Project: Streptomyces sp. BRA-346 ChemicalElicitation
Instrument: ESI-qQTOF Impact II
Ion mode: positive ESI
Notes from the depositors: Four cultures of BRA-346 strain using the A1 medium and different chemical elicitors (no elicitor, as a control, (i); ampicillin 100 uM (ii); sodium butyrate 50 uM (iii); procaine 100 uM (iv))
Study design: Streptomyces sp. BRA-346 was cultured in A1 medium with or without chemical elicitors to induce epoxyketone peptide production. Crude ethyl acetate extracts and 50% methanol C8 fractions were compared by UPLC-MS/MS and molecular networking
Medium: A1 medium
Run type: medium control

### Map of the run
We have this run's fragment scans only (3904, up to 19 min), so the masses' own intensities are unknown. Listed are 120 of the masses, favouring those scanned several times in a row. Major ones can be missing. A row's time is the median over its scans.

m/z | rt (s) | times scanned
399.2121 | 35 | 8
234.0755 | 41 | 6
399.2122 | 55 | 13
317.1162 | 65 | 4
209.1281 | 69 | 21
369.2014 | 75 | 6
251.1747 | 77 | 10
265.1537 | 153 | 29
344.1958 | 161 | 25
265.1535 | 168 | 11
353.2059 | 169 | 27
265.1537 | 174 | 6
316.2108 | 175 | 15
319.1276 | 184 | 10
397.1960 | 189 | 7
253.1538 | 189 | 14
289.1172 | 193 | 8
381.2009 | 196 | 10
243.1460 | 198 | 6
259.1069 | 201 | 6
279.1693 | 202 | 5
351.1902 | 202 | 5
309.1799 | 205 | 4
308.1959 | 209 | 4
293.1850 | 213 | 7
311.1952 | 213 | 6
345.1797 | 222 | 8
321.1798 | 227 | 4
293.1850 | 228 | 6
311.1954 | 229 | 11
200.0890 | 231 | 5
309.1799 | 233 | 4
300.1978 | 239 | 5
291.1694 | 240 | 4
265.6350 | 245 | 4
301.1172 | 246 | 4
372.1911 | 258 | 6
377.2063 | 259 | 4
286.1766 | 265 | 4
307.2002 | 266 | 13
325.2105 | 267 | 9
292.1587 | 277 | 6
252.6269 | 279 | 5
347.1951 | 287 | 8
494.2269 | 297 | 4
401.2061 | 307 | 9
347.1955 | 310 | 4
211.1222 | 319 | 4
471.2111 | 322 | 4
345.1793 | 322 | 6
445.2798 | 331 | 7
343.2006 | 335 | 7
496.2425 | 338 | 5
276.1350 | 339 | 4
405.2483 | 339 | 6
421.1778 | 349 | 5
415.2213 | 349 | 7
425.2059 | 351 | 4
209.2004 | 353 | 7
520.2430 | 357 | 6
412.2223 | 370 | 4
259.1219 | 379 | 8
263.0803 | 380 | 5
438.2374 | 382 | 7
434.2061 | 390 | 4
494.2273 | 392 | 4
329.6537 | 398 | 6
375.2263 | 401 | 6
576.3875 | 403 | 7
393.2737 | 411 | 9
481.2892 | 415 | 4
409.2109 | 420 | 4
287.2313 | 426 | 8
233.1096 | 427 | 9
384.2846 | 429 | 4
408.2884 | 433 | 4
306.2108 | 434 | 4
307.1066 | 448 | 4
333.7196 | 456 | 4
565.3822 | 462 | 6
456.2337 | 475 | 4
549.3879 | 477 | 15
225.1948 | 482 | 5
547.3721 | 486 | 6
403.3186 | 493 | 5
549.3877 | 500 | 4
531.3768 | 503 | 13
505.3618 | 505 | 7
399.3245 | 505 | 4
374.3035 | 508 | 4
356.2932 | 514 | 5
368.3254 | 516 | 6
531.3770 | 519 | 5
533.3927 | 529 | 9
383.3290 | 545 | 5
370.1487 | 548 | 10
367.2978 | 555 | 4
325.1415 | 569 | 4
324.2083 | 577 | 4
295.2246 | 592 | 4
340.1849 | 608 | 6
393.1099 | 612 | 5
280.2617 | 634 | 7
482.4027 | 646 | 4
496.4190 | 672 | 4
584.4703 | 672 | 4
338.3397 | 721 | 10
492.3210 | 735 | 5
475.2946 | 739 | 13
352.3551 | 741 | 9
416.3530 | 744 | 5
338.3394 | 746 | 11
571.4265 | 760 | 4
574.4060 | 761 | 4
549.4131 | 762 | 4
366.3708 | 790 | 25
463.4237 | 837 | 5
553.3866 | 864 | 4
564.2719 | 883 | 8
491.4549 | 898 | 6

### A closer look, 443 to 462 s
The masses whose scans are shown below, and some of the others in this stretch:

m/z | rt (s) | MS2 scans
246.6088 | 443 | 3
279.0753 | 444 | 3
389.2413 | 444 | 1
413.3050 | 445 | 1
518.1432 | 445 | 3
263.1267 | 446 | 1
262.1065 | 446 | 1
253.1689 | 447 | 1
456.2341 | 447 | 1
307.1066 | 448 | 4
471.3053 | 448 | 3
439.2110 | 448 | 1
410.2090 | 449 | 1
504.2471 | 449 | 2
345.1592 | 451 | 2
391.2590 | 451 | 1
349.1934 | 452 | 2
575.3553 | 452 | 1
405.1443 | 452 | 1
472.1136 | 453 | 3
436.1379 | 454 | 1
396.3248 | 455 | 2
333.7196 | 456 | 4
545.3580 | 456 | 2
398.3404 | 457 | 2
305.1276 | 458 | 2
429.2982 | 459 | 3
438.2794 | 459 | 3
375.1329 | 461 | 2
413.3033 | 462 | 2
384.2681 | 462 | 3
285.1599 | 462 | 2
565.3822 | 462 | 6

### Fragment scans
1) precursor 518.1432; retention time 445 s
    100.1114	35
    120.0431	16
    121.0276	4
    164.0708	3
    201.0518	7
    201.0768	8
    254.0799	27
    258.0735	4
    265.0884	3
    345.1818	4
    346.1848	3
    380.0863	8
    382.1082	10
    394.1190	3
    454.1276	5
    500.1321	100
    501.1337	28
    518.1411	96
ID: Mass differences fit H2O to 500.1321. Fragments with one fitting formula: 100.1114 C6H14N+. No formula scored well. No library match.

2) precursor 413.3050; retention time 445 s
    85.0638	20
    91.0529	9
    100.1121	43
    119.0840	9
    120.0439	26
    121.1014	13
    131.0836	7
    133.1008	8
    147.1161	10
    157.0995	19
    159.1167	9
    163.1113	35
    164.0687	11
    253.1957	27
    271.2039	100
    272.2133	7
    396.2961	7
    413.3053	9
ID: Best ion formula, uncertain: C27H41O3+. Confidence 0.64.
Peaks:
  85.0638 = C5H9O+
  91.0529 = C7H7+
  119.0840 = C9H11+
  121.1014 = C9H13+
  131.0836 = C10H11+
  133.1008 = C10H13+
  147.1161 = C11H15+
  157.0995 = C12H13+
  159.1167 = C12H15+
  163.1113 = C11H15O+
  253.1957 = C19H25+
  271.2039 = C19H27O+
  413.3053 = C27H41O3+ precursor
Ranked candidates:
  0.10 C=C1CCC2(OC1)OC1CC3C4CC=C5CCCC(O)C5(C)C4CCC3(C)C1C2C as [M+H]+
  0.07 Episceptrumgenin, C=C1CCC2(OC1)OC1CC3C4CC=C5CC(O)CCC5(C)C4CCC3(C)C1C2C as [M+H]+
  0.05 C=C1CCC2(OC1)OC1CC3C4CC(=O)C5CCCCC5(C)C4CCC3(C)C1C2C as [M+H]+
  0.03 1beta-Hydroxycrabbogenin, C=C1CCC2(OC1)OC1CC3C4CCC5CC(O)CC(O)C5(C)C4CCC3(C)C1C2C as [M+H-H2O]+
  0.75 none of these

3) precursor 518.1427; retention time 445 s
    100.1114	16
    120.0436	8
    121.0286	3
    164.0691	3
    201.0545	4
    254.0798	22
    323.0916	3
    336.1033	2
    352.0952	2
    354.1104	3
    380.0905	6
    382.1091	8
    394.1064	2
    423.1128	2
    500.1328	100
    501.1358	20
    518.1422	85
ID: Mass differences fit H2O to 500.1328. Formula candidates: C28H24NO9+ 0.73. If right, neutral C28H23NO9, [M+H]+. Under C28H24NO9+: peaks explained: 500.1328 C28H22NO8+, 380.0905 C24H14NO4+, 254.0798 C15H12NO3+, 201.0545 C12H9O3+. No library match.

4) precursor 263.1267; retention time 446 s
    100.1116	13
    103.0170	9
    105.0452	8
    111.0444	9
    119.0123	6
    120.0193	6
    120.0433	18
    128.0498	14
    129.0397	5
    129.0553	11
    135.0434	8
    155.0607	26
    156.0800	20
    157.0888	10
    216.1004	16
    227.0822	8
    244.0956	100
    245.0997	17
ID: Fragments with one fitting formula: 156.0800 C11H10N+, 128.0498 C9H6N+, 111.0444 C6H7O2+, 100.1116 C6H14N+. No formula scored well. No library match.

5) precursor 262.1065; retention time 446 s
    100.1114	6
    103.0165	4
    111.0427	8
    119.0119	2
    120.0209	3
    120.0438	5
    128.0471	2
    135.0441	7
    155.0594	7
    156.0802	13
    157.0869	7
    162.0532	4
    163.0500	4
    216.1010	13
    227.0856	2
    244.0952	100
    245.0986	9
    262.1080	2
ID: Ion C14H16NO4+, likely [M+H]+ of C14H15NO4; structure open. Confidence 0.93.
Peaks:
  111.0427 = C6H7O2+
  135.0441 = C8H7O2+
  156.0802 = C11H10N+
  162.0532 = C9H8NO2+
  216.1010 = C13H14NO2+
  244.0952 = C14H14NO3+
  262.1080 = C14H16NO4+ precursor
Ranked candidates for C14H15NO4 [M+H]+:
  0.07 COC(=O)c1ccc(N2C=CC(CO)=CC2O)cc1
  0.04 methyl 4-[[5-(hydroxymethyl)furan-2-yl]methylamino]benzoate, COC(=O)c1ccc(NCc2ccc(CO)o2)cc1
  0.89 none of these

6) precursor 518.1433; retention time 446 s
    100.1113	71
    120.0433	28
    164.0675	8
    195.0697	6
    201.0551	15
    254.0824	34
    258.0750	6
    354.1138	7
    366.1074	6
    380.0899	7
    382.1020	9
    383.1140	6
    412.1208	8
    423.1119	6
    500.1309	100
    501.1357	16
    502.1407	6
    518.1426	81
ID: Mass differences fit H2O to 500.1309. Fragments with one fitting formula: 100.1113 C6H14N+. Formula candidates: C21H29NO12P+ 0.08. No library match.

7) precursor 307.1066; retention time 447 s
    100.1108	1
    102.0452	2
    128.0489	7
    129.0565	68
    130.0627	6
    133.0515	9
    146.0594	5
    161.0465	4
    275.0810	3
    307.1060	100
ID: Tentatively methyl 4-(quinoline-4-carbonylamino)benzoate, COC(=O)c1ccc(NC(=O)c2ccnc3ccccc23)cc1 (C18H14N2O3, [M+H]+). Confidence 0.67.
Peaks:
  128.0489 = C9H6N+
  146.0594 = C9H8NO+
  307.1060 = C18H15N2O3+ precursor
Ranked candidates for C18H14N2O3 [M+H]+:
  0.67 methyl 4-(quinoline-4-carbonylamino)benzoate, COC(=O)c1ccc(NC(=O)c2ccnc3ccccc23)cc1
  0.33 none of these

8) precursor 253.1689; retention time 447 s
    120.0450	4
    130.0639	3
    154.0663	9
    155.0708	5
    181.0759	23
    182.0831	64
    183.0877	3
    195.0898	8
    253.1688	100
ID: Tentatively 1-hexyl-9H-pyrido[3,4-b]indole, CCCCCCc1nccc2c1[nH]c1ccccc12 (C17H20N2, [M+H]+). Confidence 0.64. Class: Harmala alkaloids.
Peaks:
  130.0639 = C9H8N+
  181.0759 = C12H9N2+
  195.0898 = C13H11N2+
  253.1688 = C17H21N2+ precursor
Ranked candidates for C17H20N2 [M+H]+:
  0.64 1-hexyl-9H-pyrido[3,4-b]indole, CCCCCCc1nccc2c1[nH]c1ccccc12
  0.36 none of these

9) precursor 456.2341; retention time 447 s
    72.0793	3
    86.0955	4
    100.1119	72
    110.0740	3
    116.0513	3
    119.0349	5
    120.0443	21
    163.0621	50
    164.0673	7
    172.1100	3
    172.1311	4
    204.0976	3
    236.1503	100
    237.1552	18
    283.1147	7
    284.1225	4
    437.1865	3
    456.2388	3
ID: Fragments with one fitting formula: 100.1119 C6H14N+. Formula candidates: C19H39NO9P+ 0.28. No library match.

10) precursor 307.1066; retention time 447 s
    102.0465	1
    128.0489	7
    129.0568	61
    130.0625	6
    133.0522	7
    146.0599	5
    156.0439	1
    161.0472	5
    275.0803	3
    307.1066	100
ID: Tentatively methyl 4-(quinoline-4-carbonylamino)benzoate, COC(=O)c1ccc(NC(=O)c2ccnc3ccccc23)cc1 (C18H14N2O3, [M+H]+). Confidence 0.67. Class: Benzene and substituted derivatives.
Peaks:
  128.0489 = C9H6N+
  146.0599 = C9H8NO+
  275.0803 = C17H11N2O2+
  307.1066 = C18H15N2O3+ precursor
Ranked candidates for C18H14N2O3 [M+H]+:
  0.67 methyl 4-(quinoline-4-carbonylamino)benzoate, COC(=O)c1ccc(NC(=O)c2ccnc3ccccc23)cc1
  0.33 none of these

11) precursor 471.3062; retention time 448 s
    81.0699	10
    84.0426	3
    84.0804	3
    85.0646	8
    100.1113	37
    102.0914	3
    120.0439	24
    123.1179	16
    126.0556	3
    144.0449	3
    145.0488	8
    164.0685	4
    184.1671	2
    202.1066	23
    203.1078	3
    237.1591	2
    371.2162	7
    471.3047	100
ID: Fragments with one fitting formula: 102.0914 C5H12NO+, 100.1113 C6H14N+, 84.0804 C5H10N+, 81.0699 C6H9+. No formula scored well. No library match.

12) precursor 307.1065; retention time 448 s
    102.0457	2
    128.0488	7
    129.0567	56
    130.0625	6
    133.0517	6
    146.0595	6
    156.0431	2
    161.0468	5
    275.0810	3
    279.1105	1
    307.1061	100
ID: Tentatively methyl 4-(quinoline-4-carbonylamino)benzoate, COC(=O)c1ccc(NC(=O)c2ccnc3ccccc23)cc1 (C18H14N2O3, [M+H]+). Confidence 0.67.
Peaks:
  128.0488 = C9H6N+
  146.0595 = C9H8NO+
  275.0810 = C17H11N2O2+
  307.1061 = C18H15N2O3+ precursor
Ranked candidates for C18H14N2O3 [M+H]+:
  0.67 methyl 4-(quinoline-4-carbonylamino)benzoate, COC(=O)c1ccc(NC(=O)c2ccnc3ccccc23)cc1
  0.33 none of these

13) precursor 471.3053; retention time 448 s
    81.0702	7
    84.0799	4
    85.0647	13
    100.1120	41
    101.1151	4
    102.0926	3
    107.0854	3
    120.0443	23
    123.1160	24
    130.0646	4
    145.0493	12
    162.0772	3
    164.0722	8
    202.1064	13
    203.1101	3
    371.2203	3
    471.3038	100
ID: Fragments with one fitting formula: 130.0646 C9H8N+, 123.1160 C9H15+, 107.0854 C8H11+, 100.1120 C6H14N+, 84.0799 C5H10N+, 81.0702 C6H9+. No formula scored well. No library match.

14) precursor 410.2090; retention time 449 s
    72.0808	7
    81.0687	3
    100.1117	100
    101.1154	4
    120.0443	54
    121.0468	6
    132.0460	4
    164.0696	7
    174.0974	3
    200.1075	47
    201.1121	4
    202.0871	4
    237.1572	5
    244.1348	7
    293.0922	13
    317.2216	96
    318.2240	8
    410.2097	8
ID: Fragments with one fitting formula: 100.1117 C6H14N+, 72.0808 C4H10N+. No formula scored well. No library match.

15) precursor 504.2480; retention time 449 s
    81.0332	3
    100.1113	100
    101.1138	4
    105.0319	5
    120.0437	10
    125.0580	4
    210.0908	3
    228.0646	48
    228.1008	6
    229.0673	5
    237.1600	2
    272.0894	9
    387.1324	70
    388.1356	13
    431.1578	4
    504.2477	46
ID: Best ion formula, uncertain: C29H34N3O5+. Confidence 0.51.
Peaks:
  100.1113 = C6H14N+
  105.0319 = C7H5O+
  228.0646 = C13H10NO3+
  228.1008 = C14H14NO2+
  272.0894 = C15H14NO4+
  387.1324 = C23H19N2O4+
  431.1578 = C25H23N2O5+
  504.2477 = C29H34N3O5+ precursor

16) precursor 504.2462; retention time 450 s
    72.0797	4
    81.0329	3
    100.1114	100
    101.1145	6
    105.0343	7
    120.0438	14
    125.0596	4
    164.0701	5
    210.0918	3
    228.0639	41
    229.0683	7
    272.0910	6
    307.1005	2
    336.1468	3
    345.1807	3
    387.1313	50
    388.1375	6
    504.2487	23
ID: Best ion formula, uncertain: C29H34N3O5+. Confidence 0.51.
Peaks:
  100.1114 = C6H14N+
  125.0596 = C7H9O2+
  164.0701 = C9H10NO2+
  228.0639 = C13H10NO3+
  272.0910 = C15H14NO4+
  387.1313 = C23H19N2O4+
  504.2487 = C29H34N3O5+ precursor

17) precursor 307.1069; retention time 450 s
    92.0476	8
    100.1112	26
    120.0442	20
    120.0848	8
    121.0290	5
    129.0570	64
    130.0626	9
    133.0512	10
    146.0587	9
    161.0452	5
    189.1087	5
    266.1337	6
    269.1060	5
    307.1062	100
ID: Tentatively methyl 4-(quinoline-4-carbonylamino)benzoate, COC(=O)c1ccc(NC(=O)c2ccnc3ccccc23)cc1 (C18H14N2O3, [M+H]+). Confidence 0.60. Class: Benzene and substituted derivatives. A better scan would help confirm this.
Peaks:
  121.0290 = C7H5O2+
  146.0587 = C9H8NO+
  307.1062 = C18H15N2O3+ precursor
Ranked candidates for C18H14N2O3 [M+H]+:
  0.60 methyl 4-(quinoline-4-carbonylamino)benzoate, COC(=O)c1ccc(NC(=O)c2ccnc3ccccc23)cc1
  0.40 none of these

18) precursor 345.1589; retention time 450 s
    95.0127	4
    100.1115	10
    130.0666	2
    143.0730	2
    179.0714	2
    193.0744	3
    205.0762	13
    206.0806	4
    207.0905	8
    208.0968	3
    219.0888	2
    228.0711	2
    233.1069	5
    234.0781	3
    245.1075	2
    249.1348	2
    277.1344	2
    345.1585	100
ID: Fragments with one fitting formula: 100.1115 C6H14N+, 95.0127 C5H3O2+. Formula candidates: C19H22FN2O3+ 0.17. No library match.

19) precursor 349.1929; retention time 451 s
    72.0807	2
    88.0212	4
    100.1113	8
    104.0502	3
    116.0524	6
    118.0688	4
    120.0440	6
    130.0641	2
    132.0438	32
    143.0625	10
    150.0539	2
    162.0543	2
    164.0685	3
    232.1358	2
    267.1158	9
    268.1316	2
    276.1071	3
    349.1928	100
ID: Fragments with one fitting formula: 130.0641 C9H8N+, 100.1113 C6H14N+, 72.0807 C4H10N+. Formula candidates: C19H29N2O2S+ 0.22. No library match.

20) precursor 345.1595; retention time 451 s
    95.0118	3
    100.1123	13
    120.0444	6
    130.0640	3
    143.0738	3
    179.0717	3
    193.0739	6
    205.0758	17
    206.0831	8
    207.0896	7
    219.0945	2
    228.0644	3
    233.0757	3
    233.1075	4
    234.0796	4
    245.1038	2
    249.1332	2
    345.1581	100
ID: Fragments with one fitting formula: 130.0640 C9H8N+, 100.1123 C6H14N+, 95.0118 C5H3O2+. Formula candidates: C19H22FN2O3+ 0.30. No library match.

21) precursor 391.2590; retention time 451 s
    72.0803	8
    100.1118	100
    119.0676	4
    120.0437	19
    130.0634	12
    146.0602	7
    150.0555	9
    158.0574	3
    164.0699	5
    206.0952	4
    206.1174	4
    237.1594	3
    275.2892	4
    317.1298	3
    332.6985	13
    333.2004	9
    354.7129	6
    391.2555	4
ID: Likely oxamarin, CCN(CC)CCOc1cc2oc(=O)cc(C)c2cc1OCCN(CC)CC (C22H34N2O4, [M+H]+). Confidence 0.72.
Peaks:
  72.0803 = C4H10N+
  100.1118 = C6H14N+
  130.0634 = C9H8N+
  146.0602 = C9H8NO+
  164.0699 = C9H10NO2+
  206.0952 = C15H12N+
  391.2555 = C22H35N2O4+ precursor
Ranked candidates for C22H34N2O4 [M+H]+:
  0.72 oxamarin, CCN(CC)CCOc1cc2oc(=O)cc(C)c2cc1OCCN(CC)CC
  0.28 none of these

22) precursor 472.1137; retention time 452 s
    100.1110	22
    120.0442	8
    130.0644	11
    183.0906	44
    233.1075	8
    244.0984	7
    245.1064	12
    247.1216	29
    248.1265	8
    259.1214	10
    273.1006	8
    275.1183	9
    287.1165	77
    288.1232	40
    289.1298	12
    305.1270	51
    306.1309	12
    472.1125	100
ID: Fragments with one fitting formula: 130.0644 C9H8N+, 100.1110 C6H14N+. No formula scored well. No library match.

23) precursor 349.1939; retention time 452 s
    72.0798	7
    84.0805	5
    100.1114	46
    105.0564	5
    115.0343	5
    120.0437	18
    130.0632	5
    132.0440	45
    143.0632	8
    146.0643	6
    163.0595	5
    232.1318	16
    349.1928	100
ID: Fragments with one fitting formula: 100.1114 C6H14N+, 84.0805 C5H10N+, 72.0798 C4H10N+. No formula scored well. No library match.

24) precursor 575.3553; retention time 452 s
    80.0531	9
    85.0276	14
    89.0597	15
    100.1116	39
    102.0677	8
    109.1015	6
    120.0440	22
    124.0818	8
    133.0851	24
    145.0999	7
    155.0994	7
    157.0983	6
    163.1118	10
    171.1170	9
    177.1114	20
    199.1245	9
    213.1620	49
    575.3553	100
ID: Fragments with one fitting formula: 171.1170 C13H15+, 163.1118 C11H15O+, 145.0999 C11H13+, 109.1015 C8H13+, 100.1116 C6H14N+, 89.0597 C4H9O2+, 85.0276 C4H5O2+. No formula scored well. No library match.

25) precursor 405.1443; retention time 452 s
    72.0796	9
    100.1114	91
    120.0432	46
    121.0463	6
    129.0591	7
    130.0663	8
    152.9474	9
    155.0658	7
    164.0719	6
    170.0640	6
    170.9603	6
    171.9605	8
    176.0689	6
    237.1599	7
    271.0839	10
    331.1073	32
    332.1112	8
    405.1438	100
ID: Fragments with one fitting formula: 100.1114 C6H14N+, 72.0796 C4H10N+. No formula scored well. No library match.

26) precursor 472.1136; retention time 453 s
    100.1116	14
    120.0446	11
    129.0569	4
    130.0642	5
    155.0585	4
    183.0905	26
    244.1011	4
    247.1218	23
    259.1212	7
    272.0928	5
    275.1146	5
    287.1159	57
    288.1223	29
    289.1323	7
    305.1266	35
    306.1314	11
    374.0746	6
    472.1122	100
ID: Fragments with one fitting formula: 130.0642 C9H8N+, 100.1116 C6H14N+. No formula scored well. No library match.

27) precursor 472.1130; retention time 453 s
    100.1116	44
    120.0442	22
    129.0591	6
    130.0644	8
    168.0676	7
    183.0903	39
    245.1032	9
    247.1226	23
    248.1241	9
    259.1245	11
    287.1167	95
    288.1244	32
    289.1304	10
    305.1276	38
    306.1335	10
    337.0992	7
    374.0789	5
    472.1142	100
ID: Fragments with one fitting formula: 130.0644 C9H8N+, 100.1116 C6H14N+. No formula scored well. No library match.

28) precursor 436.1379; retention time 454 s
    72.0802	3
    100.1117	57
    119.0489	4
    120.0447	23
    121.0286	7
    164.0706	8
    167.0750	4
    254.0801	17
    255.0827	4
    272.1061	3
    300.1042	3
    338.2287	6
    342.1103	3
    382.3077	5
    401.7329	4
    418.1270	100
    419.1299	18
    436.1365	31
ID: Mass differences fit H2O to 418.1270. Fragments with one fitting formula: 100.1117 C6H14N+. Formula candidates: C21H26NO7S+ 0.09. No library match.

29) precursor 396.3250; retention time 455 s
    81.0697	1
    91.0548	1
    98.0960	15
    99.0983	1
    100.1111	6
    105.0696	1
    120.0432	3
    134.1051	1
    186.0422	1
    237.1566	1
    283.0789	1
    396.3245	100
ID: Best ion formula, uncertain: C27H42NO+. A better scan would help confirm this. Confidence 0.86.
Peaks:
  81.0697 = C6H9+
  91.0548 = C7H7+
  98.0960 = C6H12N+
  100.1111 = C6H14N+
  105.0696 = C8H9+
  396.3245 = C27H42NO+ precursor
Ranked candidates for C27H41NO [M+H]+:
  0.07 CC1CCC(C(C)C2(C)CCC3C2=CCC2C3CC=C3C=C(O)CCC32C)NC1
  0.04 CC1CCC2C(C)C3CCC4C(=C3CN2C1)CC1C4CC=C2CC(O)CCC21C (in silico)
  0.89 none of these

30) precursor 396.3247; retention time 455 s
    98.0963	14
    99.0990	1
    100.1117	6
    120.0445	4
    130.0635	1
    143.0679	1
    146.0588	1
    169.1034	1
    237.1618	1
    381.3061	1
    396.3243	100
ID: The ion is C27H42NO+. A better scan would help confirm this. Confidence 0.90.
Peaks:
  98.0963 = C6H12N+
  100.1117 = C6H14N+
  130.0635 = C9H8N+
  146.0588 = C9H8NO+
  237.1618 = C18H21+
  396.3243 = C27H42NO+ precursor
Ranked candidates for C27H41NO [M+H]+:
  0.07 CC1CCC(C(C)C2(C)CCC3C2=CCC2C3CC=C3C=C(O)CCC32C)NC1
  0.04 CC1CCC2C(C)C3CCC4C(=C3CN2C1)CC1C4CC=C2CC(O)CCC21C (in silico)
  0.89 none of these

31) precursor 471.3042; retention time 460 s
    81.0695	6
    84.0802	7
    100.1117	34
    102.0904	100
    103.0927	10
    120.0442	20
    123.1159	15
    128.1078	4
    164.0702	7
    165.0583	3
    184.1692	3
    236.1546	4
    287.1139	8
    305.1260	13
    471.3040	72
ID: Ion C24H43N2O7+, likely [M+H]+ of C24H42N2O7; structure open. Confidence 0.76.
Peaks:
  81.0695 = C6H9+
  84.0802 = C5H10N+
  100.1117 = C6H14N+
  102.0904 = C5H12NO+
  123.1159 = C9H15+
  164.0702 = C9H10NO2+
  471.3040 = C24H43N2O7+ precursor

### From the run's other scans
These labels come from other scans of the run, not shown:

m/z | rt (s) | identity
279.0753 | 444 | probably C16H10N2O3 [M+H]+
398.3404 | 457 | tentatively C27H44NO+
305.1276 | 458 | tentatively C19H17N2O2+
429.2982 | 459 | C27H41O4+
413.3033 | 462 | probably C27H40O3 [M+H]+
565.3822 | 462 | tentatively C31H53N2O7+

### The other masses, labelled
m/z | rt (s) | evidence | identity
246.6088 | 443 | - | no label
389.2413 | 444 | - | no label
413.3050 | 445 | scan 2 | tentatively C27H41O3+
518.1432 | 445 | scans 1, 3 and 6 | no label
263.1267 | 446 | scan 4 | no label
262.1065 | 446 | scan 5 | probably C14H15NO4 [M+H]+
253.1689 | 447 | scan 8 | tentatively 1-hexyl-9H-pyrido[3,4-b]indole, C17H20N2 [M+H]+
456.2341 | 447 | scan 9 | no label
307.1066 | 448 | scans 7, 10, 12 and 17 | tentatively methyl 4-(quinoline-4-carbonylamino)benzoate, C18H14N2O3 [M+H]+
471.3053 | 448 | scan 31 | probably C24H42N2O7 [M+H]+
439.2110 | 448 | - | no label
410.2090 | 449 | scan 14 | no label
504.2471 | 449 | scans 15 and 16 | tentatively C29H34N3O5+
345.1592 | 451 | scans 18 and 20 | no label
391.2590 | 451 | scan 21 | likely oxamarin, C22H34N2O4 [M+H]+
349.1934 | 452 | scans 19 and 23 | no label
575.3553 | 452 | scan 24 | no label
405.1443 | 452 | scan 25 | no label
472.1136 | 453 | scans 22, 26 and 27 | no label
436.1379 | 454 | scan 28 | no label
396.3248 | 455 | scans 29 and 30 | tentatively C27H42NO+
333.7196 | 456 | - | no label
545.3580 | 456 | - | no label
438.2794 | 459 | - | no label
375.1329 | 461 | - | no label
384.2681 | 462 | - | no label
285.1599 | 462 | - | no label